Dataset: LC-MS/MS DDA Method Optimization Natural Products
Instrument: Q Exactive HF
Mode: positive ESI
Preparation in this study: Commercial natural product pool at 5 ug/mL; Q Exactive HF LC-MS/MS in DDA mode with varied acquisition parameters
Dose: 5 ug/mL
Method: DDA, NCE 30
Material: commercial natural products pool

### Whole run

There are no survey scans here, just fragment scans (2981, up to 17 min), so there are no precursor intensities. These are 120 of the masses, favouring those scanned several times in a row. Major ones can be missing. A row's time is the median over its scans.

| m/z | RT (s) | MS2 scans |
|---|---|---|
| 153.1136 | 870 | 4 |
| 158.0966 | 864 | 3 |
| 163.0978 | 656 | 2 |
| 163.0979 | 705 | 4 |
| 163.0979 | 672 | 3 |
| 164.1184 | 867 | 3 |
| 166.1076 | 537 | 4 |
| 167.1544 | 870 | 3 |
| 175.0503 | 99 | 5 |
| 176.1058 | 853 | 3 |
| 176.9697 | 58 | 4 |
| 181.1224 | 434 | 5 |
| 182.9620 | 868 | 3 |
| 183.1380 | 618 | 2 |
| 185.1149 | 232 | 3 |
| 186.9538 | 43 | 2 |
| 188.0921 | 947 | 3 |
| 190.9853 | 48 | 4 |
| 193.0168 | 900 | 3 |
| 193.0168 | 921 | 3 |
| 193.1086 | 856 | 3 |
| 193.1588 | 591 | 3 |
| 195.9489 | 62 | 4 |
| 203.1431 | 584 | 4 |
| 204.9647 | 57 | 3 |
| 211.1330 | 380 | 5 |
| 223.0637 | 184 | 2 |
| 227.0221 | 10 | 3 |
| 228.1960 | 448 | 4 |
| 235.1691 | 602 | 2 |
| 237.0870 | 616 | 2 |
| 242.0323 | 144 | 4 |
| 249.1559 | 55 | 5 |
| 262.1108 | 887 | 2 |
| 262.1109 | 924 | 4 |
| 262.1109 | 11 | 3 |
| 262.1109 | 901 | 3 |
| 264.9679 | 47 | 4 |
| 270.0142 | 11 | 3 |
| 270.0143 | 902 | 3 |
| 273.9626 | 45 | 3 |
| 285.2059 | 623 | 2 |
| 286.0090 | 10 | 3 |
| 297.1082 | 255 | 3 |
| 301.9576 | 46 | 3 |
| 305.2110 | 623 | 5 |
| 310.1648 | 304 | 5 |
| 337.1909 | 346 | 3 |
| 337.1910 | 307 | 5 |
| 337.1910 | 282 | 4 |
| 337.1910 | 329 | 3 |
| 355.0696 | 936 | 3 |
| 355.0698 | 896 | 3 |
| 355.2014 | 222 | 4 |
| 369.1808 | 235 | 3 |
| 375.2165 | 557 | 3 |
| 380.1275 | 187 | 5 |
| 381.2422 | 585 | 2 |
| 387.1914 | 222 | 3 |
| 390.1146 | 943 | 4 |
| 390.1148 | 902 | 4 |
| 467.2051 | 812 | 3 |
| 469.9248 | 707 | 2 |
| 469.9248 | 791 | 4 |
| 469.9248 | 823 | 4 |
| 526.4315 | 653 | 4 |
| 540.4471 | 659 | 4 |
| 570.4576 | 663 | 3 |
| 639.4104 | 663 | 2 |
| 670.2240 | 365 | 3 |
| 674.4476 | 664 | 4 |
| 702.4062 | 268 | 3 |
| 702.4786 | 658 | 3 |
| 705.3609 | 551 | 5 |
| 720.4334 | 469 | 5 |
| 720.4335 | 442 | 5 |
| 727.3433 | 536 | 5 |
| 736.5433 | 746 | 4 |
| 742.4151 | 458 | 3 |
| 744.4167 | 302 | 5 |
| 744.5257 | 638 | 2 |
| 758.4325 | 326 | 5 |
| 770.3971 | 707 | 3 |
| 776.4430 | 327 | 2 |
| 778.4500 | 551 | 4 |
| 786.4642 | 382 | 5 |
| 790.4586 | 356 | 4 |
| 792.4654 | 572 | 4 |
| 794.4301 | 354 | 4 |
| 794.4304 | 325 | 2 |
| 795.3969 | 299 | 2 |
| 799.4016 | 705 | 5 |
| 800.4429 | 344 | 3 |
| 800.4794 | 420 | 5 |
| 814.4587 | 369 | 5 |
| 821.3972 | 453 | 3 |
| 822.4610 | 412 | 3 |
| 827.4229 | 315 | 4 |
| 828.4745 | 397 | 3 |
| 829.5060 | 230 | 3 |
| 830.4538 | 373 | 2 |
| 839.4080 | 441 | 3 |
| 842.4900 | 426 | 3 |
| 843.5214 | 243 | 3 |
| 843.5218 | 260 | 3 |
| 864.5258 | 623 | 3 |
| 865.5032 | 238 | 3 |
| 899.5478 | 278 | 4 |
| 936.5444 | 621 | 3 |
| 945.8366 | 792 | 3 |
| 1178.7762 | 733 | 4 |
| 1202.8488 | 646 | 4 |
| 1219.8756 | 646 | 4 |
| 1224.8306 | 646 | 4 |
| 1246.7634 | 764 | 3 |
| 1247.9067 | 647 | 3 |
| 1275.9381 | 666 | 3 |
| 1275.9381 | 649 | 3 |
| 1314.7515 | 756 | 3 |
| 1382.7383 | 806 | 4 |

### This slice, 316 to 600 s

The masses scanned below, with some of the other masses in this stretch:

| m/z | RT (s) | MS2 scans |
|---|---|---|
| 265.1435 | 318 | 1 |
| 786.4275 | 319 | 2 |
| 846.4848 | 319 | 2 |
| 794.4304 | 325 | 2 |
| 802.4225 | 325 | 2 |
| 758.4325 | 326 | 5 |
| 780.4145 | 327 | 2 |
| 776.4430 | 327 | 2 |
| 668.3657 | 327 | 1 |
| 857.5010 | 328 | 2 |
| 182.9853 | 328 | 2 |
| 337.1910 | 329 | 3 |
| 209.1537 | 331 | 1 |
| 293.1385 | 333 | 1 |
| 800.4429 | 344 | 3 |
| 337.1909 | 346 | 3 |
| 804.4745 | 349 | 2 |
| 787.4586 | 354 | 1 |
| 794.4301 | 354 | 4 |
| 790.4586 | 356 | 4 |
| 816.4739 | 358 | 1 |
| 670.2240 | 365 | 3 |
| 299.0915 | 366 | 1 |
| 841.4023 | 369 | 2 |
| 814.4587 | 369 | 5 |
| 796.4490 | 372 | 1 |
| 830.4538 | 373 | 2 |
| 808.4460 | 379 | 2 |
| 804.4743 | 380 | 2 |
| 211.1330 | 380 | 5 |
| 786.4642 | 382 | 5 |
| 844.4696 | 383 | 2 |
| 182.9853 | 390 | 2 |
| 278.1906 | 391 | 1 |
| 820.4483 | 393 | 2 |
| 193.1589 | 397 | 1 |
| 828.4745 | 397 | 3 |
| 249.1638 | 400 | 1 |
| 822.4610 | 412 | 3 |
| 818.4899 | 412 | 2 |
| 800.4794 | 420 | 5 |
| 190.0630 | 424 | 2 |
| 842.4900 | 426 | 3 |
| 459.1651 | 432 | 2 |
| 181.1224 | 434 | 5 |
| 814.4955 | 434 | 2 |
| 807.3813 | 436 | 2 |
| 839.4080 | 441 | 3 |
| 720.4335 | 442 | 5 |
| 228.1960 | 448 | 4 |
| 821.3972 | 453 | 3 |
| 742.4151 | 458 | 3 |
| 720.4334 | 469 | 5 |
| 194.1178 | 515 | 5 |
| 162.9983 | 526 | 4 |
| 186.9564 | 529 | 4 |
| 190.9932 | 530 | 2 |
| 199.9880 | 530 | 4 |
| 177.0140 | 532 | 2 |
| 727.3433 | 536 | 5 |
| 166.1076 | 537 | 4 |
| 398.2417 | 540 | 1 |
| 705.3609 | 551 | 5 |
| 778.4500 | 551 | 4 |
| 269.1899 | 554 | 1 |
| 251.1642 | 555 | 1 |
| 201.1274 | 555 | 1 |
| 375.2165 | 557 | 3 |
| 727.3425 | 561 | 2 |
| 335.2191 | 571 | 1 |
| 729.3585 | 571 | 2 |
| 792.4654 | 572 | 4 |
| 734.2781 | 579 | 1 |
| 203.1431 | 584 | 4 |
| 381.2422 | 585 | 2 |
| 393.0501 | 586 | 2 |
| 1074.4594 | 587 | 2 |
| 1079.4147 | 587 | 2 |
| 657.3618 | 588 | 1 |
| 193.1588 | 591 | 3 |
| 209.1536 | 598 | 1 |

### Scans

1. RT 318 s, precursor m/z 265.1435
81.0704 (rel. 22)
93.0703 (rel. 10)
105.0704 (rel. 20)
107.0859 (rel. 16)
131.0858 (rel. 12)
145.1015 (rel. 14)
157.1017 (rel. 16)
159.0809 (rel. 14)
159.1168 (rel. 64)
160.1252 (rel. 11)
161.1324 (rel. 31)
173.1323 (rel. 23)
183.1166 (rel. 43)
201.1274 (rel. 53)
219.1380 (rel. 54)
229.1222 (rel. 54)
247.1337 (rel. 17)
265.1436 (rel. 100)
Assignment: Likely formula C15H20O4 ([M+H]+, ion C15H21O4+).
Possible structures for C15H20O4 [M+H]+ (probability): Burrodin, C=C1C(=O)OC2CC(C)C3C(O)CC(=O)C3(C)CC12: 0.24 | C=C1CCC2C(C)=CCC3C(OC(=O)C3(O)CO)C12: 0.05 | none of these: 0.71
Assigned peaks: m/z 81.0704 C6H9+ | m/z 93.0703 C7H9+ | m/z 105.0704 C8H9+ | m/z 107.0859 C8H11+ | m/z 131.0858 C10H11+ | m/z 145.1015 C11H13+ | m/z 157.1017 C12H13+ | m/z 159.0809 C11H11O+ | m/z 159.1168 C12H15+ | m/z 160.1252 C12H16+• | m/z 161.1324 C12H17+ | m/z 173.1323 C13H17+ (loss of C2H4O4) | m/z 183.1166 C14H15+ | m/z 201.1274 C14H17O+ (loss of CH2O2 + H2O) | m/z 219.1380 C14H19O2+ (loss of CH2O2) | m/z 229.1222 C15H17O2+ (loss of 2 H2O) | m/z 247.1337 C15H19O3+ (loss of H2O) | m/z 265.1436 C15H21O4+ precursor

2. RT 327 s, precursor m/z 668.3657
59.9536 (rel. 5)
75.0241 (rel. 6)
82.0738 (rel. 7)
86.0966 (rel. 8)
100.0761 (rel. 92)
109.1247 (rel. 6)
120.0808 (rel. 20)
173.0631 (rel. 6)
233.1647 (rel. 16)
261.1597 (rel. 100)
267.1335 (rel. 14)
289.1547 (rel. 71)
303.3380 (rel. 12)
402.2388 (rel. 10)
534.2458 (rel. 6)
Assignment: Likely formula C35H49N5O8 ([M+H]+, ion C35H50N5O8+).
Assigned peaks: m/z 86.0966 C5H12N+ | m/z 100.0761 C5H10NO+ | m/z 120.0808 C8H10N+ | m/z 233.1647 C14H21N2O+ | m/z 261.1597 C15H21N2O2+ | m/z 267.1335 C13H19N2O4+ | m/z 289.1547 C16H21N2O3+ | m/z 402.2388 C22H32N3O4+

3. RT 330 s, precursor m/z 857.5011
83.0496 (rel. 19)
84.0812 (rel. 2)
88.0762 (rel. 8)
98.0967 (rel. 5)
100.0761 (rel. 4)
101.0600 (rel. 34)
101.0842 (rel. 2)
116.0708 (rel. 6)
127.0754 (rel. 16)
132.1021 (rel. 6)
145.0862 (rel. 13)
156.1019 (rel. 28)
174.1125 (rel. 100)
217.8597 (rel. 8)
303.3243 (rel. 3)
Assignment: Ion formula C43H73N2O15+; adduct and structure open.
Assigned peaks: m/z 83.0496 C5H7O+ | m/z 88.0762 C4H10NO+ | m/z 98.0967 C6H12N+ | m/z 100.0761 C5H10NO+ | m/z 101.0600 C5H9O2+ | m/z 116.0708 C5H10NO2+ | m/z 127.0754 C7H11O2+ | m/z 132.1021 C6H14NO2+ | m/z 145.0862 C7H13O3+ | m/z 156.1019 C8H14NO2+ | m/z 174.1125 C8H16NO3+

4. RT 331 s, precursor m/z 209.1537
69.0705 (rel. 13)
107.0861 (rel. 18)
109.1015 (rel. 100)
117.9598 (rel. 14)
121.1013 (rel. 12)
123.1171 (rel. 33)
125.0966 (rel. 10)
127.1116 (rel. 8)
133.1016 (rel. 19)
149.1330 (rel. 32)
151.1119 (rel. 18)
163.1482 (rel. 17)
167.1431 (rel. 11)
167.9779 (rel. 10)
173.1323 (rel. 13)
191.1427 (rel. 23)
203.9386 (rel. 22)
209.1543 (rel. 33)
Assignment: Ion formula C13H21O2+; adduct and structure open.
Assigned peaks: m/z 69.0705 C5H9+ | m/z 107.0861 C8H11+ | m/z 109.1015 C8H13+ | m/z 121.1013 C9H13+ (loss of C4H8O2) | m/z 123.1171 C9H15+ (loss of C4H6O2) | m/z 125.0966 C8H13O+ (loss of C5H8O) | m/z 127.1116 C8H15O+ (loss of C5H6O) | m/z 133.1016 C10H13+ (loss of C3H8O2) | m/z 149.1330 C11H17+ (loss of C2H4O2) | m/z 151.1119 C10H15O+ (loss of C3H6O) | m/z 163.1482 C12H19+ (loss of CH2O2) | m/z 167.1431 C11H19O+ (loss of C2H2O) | m/z 173.1323 C13H17+ (loss of 2 H2O) | m/z 191.1427 C13H19O+ (loss of H2O) | m/z 209.1543 C13H21O2+ precursor

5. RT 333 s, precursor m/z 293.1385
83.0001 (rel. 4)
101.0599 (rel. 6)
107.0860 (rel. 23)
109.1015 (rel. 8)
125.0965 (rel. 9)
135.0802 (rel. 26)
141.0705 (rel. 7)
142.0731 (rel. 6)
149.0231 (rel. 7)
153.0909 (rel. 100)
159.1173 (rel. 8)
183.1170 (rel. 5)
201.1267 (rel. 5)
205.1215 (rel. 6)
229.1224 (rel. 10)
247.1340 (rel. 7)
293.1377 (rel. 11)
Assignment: Likely formula C16H20O5 ([M+H]+, ion C16H21O5+).
Assigned peaks: m/z 101.0599 C5H9O2+ | m/z 107.0860 C8H11+ | m/z 109.1015 C8H13+ | m/z 125.0965 C8H13O+ | m/z 135.0802 C9H11O+ | m/z 141.0705 C11H9+ | m/z 149.0231 C8H5O3+ | m/z 153.0909 C9H13O2+ | m/z 159.1173 C12H15+ | m/z 183.1170 C14H15+ | m/z 201.1267 C14H17O+ (loss of C2H4O4) | m/z 205.1215 C13H17O2+ (loss of C3H4O3) | m/z 229.1224 C15H17O2+ (loss of CH2O2 + H2O) | m/z 247.1340 C15H19O3+ (loss of CH2O2) | m/z 293.1377 C16H21O5+ precursor

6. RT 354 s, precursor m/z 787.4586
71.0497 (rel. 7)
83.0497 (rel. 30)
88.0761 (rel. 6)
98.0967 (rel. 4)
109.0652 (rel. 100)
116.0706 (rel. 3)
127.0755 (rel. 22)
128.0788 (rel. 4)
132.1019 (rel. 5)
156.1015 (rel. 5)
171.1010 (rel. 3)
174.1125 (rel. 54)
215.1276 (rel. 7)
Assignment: Ion formula C39H67N2O14+; adduct and structure open.
Assigned peaks: m/z 71.0497 C4H7O+ | m/z 83.0497 C5H7O+ | m/z 88.0761 C4H10NO+ | m/z 98.0967 C6H12N+ | m/z 109.0652 C7H9O+ | m/z 127.0755 C7H11O2+ | m/z 132.1019 C6H14NO2+ | m/z 156.1015 C8H14NO2+ | m/z 174.1125 C8H16NO3+ | m/z 215.1276 C11H19O4+

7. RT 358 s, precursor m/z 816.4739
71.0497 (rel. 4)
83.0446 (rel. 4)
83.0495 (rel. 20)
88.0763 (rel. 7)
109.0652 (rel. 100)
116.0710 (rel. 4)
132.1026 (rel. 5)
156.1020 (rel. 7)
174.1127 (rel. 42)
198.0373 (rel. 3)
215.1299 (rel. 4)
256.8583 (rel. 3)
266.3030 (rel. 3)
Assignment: Ion formula C41H70NO15+; adduct and structure open.
Assigned peaks: m/z 71.0497 C4H7O+ | m/z 83.0495 C5H7O+ | m/z 88.0763 C4H10NO+ | m/z 109.0652 C7H9O+ | m/z 132.1026 C6H14NO2+ | m/z 156.1020 C8H14NO2+ | m/z 174.1127 C8H16NO3+

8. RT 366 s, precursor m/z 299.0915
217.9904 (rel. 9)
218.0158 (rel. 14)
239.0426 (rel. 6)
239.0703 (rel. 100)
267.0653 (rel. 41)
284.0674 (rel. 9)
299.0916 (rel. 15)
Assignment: Ion formula C17H15O5+; adduct and structure open.
Assigned peaks: m/z 239.0703 C15H11O3+ (loss of C2H4O2) | m/z 267.0653 C16H11O4+ (loss of CH4O) | m/z 299.0916 C17H15O5+ precursor

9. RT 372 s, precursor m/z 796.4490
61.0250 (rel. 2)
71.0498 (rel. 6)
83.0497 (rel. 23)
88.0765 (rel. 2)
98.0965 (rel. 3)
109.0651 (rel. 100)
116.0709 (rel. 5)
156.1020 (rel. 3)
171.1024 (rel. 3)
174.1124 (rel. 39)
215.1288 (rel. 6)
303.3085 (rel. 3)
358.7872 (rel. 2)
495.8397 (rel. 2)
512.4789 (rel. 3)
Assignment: Ion formula C41H66NO14+; adduct and structure open.
Assigned peaks: m/z 71.0498 C4H7O+ | m/z 83.0497 C5H7O+ | m/z 109.0651 C7H9O+ | m/z 116.0709 C5H10NO2+ | m/z 174.1124 C8H16NO3+ | m/z 215.1288 C11H19O4+

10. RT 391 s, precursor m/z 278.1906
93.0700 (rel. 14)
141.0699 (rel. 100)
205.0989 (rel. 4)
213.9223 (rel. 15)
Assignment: Ion formula C20H24N+; adduct and structure open.
Assigned peaks: m/z 93.0700 C7H9+ | m/z 141.0699 C11H9+

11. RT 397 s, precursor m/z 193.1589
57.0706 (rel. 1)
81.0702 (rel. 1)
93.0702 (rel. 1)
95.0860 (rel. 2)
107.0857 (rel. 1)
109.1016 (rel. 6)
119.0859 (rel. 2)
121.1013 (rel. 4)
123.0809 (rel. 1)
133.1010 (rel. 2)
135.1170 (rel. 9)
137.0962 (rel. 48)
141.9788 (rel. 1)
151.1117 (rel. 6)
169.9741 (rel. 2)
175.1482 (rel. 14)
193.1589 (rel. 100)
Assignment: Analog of Cashmeran (CC1C(C)(C)C2=C(C(=O)CCC2)C1(C)C); mass difference -14.0157, -CH2. Ion C13H21O+, neutral C13H20O. Most simply one CH2 fewer (demethylated form or lower homolog), position undetermined. The formula is firmer than the structure.
Assigned peaks: m/z 81.0702 C6H9+ | m/z 93.0702 C7H9+ | m/z 95.0860 C7H11+ (loss of C6H10O) | m/z 107.0857 C8H11+ (loss of C5H10O) | m/z 109.1016 C8H13+ (loss of C5H8O) | m/z 119.0859 C9H11+ (loss of C4H10O) | m/z 121.1013 C9H13+ (loss of C4H8O) | m/z 123.0809 C8H11O+ (loss of C5H10) | m/z 133.1010 C10H13+ (loss of C3H8O) | m/z 135.1170 C10H15+ (loss of C3H6O) | m/z 137.0962 C9H13O+ (loss of C4H8) | m/z 151.1117 C10H15O+ (loss of C3H6) | m/z 175.1482 C13H19+ (loss of H2O) | m/z 193.1589 C13H21O+ precursor

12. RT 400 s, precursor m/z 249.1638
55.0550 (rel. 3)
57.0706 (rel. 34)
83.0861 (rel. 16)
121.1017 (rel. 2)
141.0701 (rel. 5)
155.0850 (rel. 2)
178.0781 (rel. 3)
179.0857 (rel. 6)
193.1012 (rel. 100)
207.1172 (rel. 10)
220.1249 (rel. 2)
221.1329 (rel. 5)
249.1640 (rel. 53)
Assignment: Ion formula C19H21+; adduct and structure open.
Assigned peaks: m/z 57.0706 C4H9+ | m/z 83.0861 C6H11+ | m/z 141.0701 C11H9+ | m/z 179.0857 C14H11+ (loss of C5H10) | m/z 193.1012 C15H13+ (loss of C4H8) | m/z 207.1172 C16H15+ (loss of C3H6) | m/z 221.1329 C17H17+ (loss of C2H4) | m/z 249.1640 C19H21+ precursor

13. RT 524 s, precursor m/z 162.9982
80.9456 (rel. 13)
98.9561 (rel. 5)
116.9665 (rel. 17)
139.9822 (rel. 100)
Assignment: Likely inorganic or metal-containing ion.

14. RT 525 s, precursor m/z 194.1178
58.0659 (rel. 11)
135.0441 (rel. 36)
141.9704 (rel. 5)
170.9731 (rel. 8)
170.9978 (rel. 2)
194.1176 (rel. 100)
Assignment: [M]+ of C11H16NO2; best candidate, uncertain: (4-carboxyphenyl)methyl-trimethylazanium, C[N+](C)(C)Cc1ccc(C(=O)O)cc1.
Possible structures for C11H16NO2 [M]+ (probability): (4-carboxyphenyl)methyl-trimethylazanium, C[N+](C)(C)Cc1ccc(C(=O)O)cc1: 0.55 | (3-carboxyphenyl)methyl-trimethylazanium, C[N+](C)(C)Cc1cccc(C(=O)O)c1: 0.06 | none of these: 0.39
Assigned peaks: m/z 58.0659 C3H8N+ | m/z 135.0441 C8H7O2+ (loss of C3H9N) | m/z 194.1176 C11H16NO2+ precursor

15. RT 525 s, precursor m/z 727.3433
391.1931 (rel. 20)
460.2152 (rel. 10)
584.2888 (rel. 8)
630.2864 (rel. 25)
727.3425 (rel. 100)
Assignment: Likely formula C37H48N6O8 ([M+Na]+, ion C37H48N6NaO8+).
Possible structures for C37H48N6O8 [M+Na]+ (probability): Antibiotic A-54556B, CC=CC=CC=CC(=O)NC(Cc1ccccc1)C(=O)NC1COC(=O)C2CCCN2C(=O)C(C)NC(=O)C(C)N(C)C(=O)C2CCCN2C1=O: 0.46 | none of these: 0.54

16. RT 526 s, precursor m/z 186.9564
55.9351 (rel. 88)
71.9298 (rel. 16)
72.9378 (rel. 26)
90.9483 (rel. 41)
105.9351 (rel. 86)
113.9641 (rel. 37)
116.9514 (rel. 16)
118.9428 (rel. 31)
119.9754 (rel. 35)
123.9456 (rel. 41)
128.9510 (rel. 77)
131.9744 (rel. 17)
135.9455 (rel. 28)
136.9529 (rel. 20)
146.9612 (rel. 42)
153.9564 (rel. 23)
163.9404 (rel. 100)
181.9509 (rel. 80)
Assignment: Likely inorganic or metal-containing ion.

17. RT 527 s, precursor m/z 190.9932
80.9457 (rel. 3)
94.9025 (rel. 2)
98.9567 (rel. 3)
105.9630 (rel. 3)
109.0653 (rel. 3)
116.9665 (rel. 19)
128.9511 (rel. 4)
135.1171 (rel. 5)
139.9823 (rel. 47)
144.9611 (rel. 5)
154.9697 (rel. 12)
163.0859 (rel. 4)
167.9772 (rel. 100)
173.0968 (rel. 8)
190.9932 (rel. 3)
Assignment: Likely inorganic or metal-containing ion.

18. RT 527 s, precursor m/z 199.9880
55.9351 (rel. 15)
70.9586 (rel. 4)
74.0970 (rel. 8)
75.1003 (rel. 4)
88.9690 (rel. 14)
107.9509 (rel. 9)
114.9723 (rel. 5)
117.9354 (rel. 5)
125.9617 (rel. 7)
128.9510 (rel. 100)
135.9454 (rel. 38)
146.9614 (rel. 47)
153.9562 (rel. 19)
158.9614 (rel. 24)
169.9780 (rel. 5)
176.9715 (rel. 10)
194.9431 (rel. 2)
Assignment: Likely inorganic or metal-containing ion.

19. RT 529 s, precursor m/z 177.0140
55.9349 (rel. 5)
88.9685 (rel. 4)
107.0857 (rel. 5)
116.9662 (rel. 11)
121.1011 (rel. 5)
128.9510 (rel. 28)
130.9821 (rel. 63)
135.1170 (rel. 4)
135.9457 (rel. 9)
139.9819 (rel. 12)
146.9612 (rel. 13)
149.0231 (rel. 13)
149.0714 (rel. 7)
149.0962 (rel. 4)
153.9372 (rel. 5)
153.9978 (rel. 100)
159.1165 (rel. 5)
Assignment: Likely inorganic or metal-containing ion.

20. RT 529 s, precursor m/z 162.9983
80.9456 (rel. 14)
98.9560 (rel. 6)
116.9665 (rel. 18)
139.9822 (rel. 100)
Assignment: Likely inorganic or metal-containing ion.

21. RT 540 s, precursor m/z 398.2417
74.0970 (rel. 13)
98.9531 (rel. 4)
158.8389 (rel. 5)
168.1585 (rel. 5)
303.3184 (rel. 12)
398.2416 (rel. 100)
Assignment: Ion formula C21H33N3NaO3+; adduct and structure open. Another ion of the same compound would help confirm this.

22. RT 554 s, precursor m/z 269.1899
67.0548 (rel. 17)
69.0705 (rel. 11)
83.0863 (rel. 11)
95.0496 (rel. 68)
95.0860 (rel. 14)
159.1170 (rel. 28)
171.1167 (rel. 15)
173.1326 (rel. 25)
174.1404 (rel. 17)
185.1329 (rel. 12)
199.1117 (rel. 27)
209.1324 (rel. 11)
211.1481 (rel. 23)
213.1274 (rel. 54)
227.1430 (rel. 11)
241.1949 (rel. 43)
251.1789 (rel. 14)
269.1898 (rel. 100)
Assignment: Ion formula C19H25O+; adduct and structure open.
Assigned peaks: m/z 67.0548 C5H7+ | m/z 69.0705 C5H9+ | m/z 83.0863 C6H11+ | m/z 95.0496 C6H7O+ | m/z 95.0860 C7H11+ | m/z 159.1170 C12H15+ | m/z 171.1167 C13H15+ (loss of C6H10O) | m/z 173.1326 C13H17+ (loss of C6H8O) | m/z 174.1404 C13H18+• | m/z 185.1329 C14H17+ (loss of C5H8O) | m/z 199.1117 C14H15O+ (loss of C5H10) | m/z 209.1324 C16H17+ (loss of C3H8O) | m/z 211.1481 C16H19+ (loss of C3H6O) | m/z 213.1274 C15H17O+ (loss of C4H8) | m/z 227.1430 C16H19O+ (loss of C3H6) | m/z 241.1949 C18H25+ (loss of CO) | m/z 251.1789 C19H23+ (loss of H2O) | m/z 269.1898 C19H25O+ precursor

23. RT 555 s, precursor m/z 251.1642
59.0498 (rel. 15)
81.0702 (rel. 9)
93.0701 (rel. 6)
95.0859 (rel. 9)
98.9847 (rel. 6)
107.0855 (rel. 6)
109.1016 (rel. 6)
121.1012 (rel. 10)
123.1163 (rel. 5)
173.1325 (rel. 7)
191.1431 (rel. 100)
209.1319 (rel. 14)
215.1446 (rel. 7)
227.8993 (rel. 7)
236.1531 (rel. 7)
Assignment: Likely formula C15H22O3 ([M+H]+, ion C15H23O3+).
Possible structures for C15H22O3 [M+H]+ (probability): (4-but-2-enoyl-3,5,5-trimethylcyclohex-2-en-1-yl) acetate, CC=CC(=O)C1C(C)=CC(OC(C)=O)CC1(C)C: 0.07 | Furandiol, CC1(C)CC2C(O)c3cocc3CC(C)(O)C2C1: 0.04 | none of these: 0.89
Assigned peaks: m/z 59.0498 C3H7O+ | m/z 81.0702 C6H9+ | m/z 93.0701 C7H9+ | m/z 95.0859 C7H11+ | m/z 107.0855 C8H11+ | m/z 109.1016 C8H13+ | m/z 121.1012 C9H13+ | m/z 123.1163 C9H15+ | m/z 173.1325 C13H17+ (loss of C2H6O3) | m/z 191.1431 C13H19O+ (loss of C2H4O2)

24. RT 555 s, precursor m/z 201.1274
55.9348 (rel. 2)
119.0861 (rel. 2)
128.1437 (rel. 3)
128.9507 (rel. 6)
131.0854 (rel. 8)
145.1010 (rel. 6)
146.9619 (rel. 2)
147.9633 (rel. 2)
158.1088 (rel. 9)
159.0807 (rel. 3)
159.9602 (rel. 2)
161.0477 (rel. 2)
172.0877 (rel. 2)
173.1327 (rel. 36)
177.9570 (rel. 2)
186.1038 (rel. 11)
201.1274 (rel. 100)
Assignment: Ion formula C14H17O+; adduct and structure open. Possibly formed in the source.
Assigned peaks: m/z 119.0861 C9H11+ (loss of C5H6O) | m/z 131.0854 C10H11+ (loss of C4H6O) | m/z 145.1010 C11H13+ (loss of C3H4O) | m/z 158.1088 C12H14+• | m/z 159.0807 C11H11O+ (loss of C3H6) | m/z 173.1327 C13H17+ (loss of CO) | m/z 186.1038 C13H14O+• | m/z 201.1274 C14H17O+ precursor

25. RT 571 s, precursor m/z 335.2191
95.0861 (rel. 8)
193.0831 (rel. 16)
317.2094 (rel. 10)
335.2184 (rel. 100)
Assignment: Likely formula C18H32O4 ([M+Na]+, ion C18H32NaO4+).
Assigned peaks: m/z 95.0861 C7H11+ | m/z 193.0831 C9H14NaO3+ | m/z 317.2094 C18H30NaO3+ (loss of H2O) | m/z 335.2184 C18H32NaO4+ precursor

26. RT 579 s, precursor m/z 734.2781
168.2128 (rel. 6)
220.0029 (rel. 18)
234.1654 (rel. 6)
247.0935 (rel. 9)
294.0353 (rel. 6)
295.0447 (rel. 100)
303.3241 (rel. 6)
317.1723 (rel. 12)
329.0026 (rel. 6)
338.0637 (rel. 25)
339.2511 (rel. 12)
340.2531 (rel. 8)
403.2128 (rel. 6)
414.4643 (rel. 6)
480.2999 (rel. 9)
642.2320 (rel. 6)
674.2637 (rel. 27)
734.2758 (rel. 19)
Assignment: Ion formula probably C37H45NNaO13+. Another ion of the same compound would help confirm this.
Assigned peaks: m/z 247.0935 C12H16NaO4+ | m/z 295.0447 C13H11O8+ | m/z 317.1723 C17H26NaO4+ | m/z 338.0637 C16H13NNaO6+ | m/z 403.2128 C23H31O6+ | m/z 734.2758 C37H45NNaO13+ precursor

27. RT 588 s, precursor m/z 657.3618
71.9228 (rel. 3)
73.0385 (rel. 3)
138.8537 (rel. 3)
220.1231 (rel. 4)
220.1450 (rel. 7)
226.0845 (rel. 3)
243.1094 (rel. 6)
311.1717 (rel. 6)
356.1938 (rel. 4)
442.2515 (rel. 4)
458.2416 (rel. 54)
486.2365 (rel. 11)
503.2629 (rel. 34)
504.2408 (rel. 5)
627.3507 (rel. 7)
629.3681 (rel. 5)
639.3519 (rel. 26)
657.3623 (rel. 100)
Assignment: [M+Na]+ of C36H50N4O6; a weak lead is CC(=O)NC(CCc1ccccc1)C(=O)NC(CC(C)C)C(=O)NC(Cc1ccccc1)C(=O)NC(CC(C)C)C(=O)C1(C)CO1 or something close to it.
Assigned peaks: m/z 220.1450 C12H18N3O+ | m/z 226.0845 C12H13NNaO2+ | m/z 243.1094 C9H15N4O4+ | m/z 311.1717 C14H23N4O4+ | m/z 356.1938 C18H27N3NaO3+ | m/z 458.2416 C26H33N3NaO3+ | m/z 486.2365 C27H33N3NaO4+ | m/z 503.2629 C27H36N4NaO4+ | m/z 627.3507 C35H48N4NaO5+ (loss of CH2O) | m/z 629.3681 C35H50N4NaO5+ (loss of CO) | m/z 639.3519 C36H48N4NaO5+ (loss of H2O) | m/z 657.3623 C36H50N4NaO6+ precursor

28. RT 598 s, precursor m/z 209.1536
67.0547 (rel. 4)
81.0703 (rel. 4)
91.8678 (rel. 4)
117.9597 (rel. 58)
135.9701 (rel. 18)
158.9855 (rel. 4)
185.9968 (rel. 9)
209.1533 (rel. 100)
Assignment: Ion formula probably C13H21O2+. The call may need more than this one scan.

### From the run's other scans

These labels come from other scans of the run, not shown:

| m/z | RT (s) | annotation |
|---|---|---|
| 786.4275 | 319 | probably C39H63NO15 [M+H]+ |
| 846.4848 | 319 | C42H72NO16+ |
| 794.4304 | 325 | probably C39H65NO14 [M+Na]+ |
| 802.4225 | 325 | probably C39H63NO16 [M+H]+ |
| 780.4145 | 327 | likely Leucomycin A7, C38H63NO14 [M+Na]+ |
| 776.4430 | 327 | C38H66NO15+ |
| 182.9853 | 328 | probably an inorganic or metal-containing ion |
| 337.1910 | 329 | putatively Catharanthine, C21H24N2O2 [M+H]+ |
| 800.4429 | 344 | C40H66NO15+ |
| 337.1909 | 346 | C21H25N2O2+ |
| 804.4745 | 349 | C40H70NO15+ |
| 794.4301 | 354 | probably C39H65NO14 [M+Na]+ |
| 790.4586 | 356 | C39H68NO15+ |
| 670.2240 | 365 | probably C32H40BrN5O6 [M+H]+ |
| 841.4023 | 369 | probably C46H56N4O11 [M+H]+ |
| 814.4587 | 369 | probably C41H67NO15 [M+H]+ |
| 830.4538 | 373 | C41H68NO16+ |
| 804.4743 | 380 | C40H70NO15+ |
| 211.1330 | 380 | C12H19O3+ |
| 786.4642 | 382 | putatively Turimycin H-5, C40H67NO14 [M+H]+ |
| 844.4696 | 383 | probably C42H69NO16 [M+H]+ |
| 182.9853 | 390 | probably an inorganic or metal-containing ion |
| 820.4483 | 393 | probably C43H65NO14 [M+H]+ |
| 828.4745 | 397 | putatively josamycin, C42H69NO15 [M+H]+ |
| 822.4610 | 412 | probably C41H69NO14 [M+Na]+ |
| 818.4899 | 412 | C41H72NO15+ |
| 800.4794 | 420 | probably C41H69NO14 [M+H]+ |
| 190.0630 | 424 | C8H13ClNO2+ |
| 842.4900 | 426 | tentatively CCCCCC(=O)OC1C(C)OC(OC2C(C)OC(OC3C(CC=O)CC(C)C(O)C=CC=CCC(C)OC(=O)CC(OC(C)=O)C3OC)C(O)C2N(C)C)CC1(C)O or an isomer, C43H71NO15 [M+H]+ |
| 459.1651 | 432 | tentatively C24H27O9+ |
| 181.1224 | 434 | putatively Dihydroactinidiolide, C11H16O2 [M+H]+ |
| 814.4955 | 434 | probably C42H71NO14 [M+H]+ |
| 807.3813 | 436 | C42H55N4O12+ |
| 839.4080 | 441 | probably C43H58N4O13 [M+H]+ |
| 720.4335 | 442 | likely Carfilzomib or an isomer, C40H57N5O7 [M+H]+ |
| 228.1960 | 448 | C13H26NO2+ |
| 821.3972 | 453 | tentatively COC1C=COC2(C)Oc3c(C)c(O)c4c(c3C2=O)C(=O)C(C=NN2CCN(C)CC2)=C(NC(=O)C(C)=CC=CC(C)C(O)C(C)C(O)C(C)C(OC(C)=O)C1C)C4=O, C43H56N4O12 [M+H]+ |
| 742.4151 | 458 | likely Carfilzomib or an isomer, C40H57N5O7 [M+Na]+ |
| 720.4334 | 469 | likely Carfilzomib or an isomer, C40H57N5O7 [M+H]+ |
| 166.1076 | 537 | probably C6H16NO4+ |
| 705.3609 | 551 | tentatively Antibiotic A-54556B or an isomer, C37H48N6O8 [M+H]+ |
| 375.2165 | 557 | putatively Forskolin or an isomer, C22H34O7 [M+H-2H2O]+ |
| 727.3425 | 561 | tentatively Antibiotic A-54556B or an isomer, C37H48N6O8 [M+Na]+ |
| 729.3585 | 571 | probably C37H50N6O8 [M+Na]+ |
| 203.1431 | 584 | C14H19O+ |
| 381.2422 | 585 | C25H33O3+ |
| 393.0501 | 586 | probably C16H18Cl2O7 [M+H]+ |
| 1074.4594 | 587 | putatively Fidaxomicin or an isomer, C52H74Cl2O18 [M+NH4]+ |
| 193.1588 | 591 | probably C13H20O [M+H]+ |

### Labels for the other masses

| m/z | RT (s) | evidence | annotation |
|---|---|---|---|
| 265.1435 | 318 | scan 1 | probably C15H20O4 [M+H]+ |
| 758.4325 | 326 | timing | probably [M+H]+ of the molecule that gives 780.4145 (likely Leucomycin A7) |
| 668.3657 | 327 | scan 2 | probably C35H49N5O8 [M+H]+ |
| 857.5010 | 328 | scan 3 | C43H73N2O15+ |
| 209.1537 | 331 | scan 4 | C13H21O2+ |
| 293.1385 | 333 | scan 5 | probably C16H20O5 [M+H]+ |
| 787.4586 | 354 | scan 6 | C39H67N2O14+ |
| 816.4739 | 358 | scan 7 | C41H70NO15+ |
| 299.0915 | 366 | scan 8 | C17H15O5+ |
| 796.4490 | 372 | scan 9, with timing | probably [M+H-H2O]+ of the molecule that gives 814.4587 (C41H67NO15) |
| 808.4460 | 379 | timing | probably [M+Na]+ of the molecule that gives 786.4642 (putatively Turimycin H-5) |
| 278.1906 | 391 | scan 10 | C20H24N+ |
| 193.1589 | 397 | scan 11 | C13H21O+ |
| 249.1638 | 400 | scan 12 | C19H21+ |
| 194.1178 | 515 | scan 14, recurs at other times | tentatively (4-carboxyphenyl)methyl-trimethylazanium, C11H16NO2 [M]+, usually a lab contaminant (perhaps background, or a peak's tail) |
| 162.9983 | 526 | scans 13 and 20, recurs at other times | probably an inorganic or metal-containing ion (perhaps background, or a peak's tail) |
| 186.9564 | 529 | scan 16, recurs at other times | probably an inorganic or metal-containing ion (perhaps background, or a peak's tail) |
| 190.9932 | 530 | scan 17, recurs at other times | probably an inorganic or metal-containing ion (perhaps background, or a peak's tail) |
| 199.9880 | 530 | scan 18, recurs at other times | probably an inorganic or metal-containing ion (perhaps background, or a peak's tail) |
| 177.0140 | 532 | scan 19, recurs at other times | probably an inorganic or metal-containing ion (perhaps background, or a peak's tail) |
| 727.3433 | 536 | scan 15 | probably C37H48N6O8 [M+Na]+ |
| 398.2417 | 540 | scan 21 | probably C21H33N3NaO3+ |
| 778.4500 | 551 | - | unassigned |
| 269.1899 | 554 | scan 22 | C19H25O+ |
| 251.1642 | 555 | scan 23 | probably C15H22O3 [M+H]+ |
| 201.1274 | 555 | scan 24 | C14H17O+ |
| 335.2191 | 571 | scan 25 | probably C18H32O4 [M+Na]+ |
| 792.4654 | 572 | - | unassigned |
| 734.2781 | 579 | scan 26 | tentatively C37H45NNaO13+ |
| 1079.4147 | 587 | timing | probably [M+Na]+ of the molecule that gives 1074.4594 (putatively Fidaxomicin or an isomer) |
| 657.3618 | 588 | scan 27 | tentatively CC(=O)NC(CCc1ccccc1)C(=O)NC(CC(C)C)C(=O)NC(Cc1ccccc1)C(=O)NC(CC(C)C)C(=O)C1(C)CO1 or an isomer, C36H50N4O6 [M+Na]+ |
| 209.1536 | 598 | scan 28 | tentatively C13H21O2+ |

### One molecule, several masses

- At 327 s, 2 masses probably come from one molecule, likely Leucomycin A7 (C38H63NO14): 780.4145 [M+Na]+ and 758.4325 [M+H]+.
- At 369 s, 2 masses probably come from one molecule, C41H67NO15: 814.4587 [M+H]+ and 796.4490 [M+H-H2O]+.
- At 382 s, 2 masses probably come from one molecule, putatively Turimycin H-5 (C40H67NO14): 786.4642 [M+H]+ and 808.4460 [M+Na]+.
- At 587 s, 2 masses probably come from one molecule, putatively Fidaxomicin or an isomer (C52H74Cl2O18): 1074.4594 [M+NH4]+ and 1079.4147 [M+Na]+.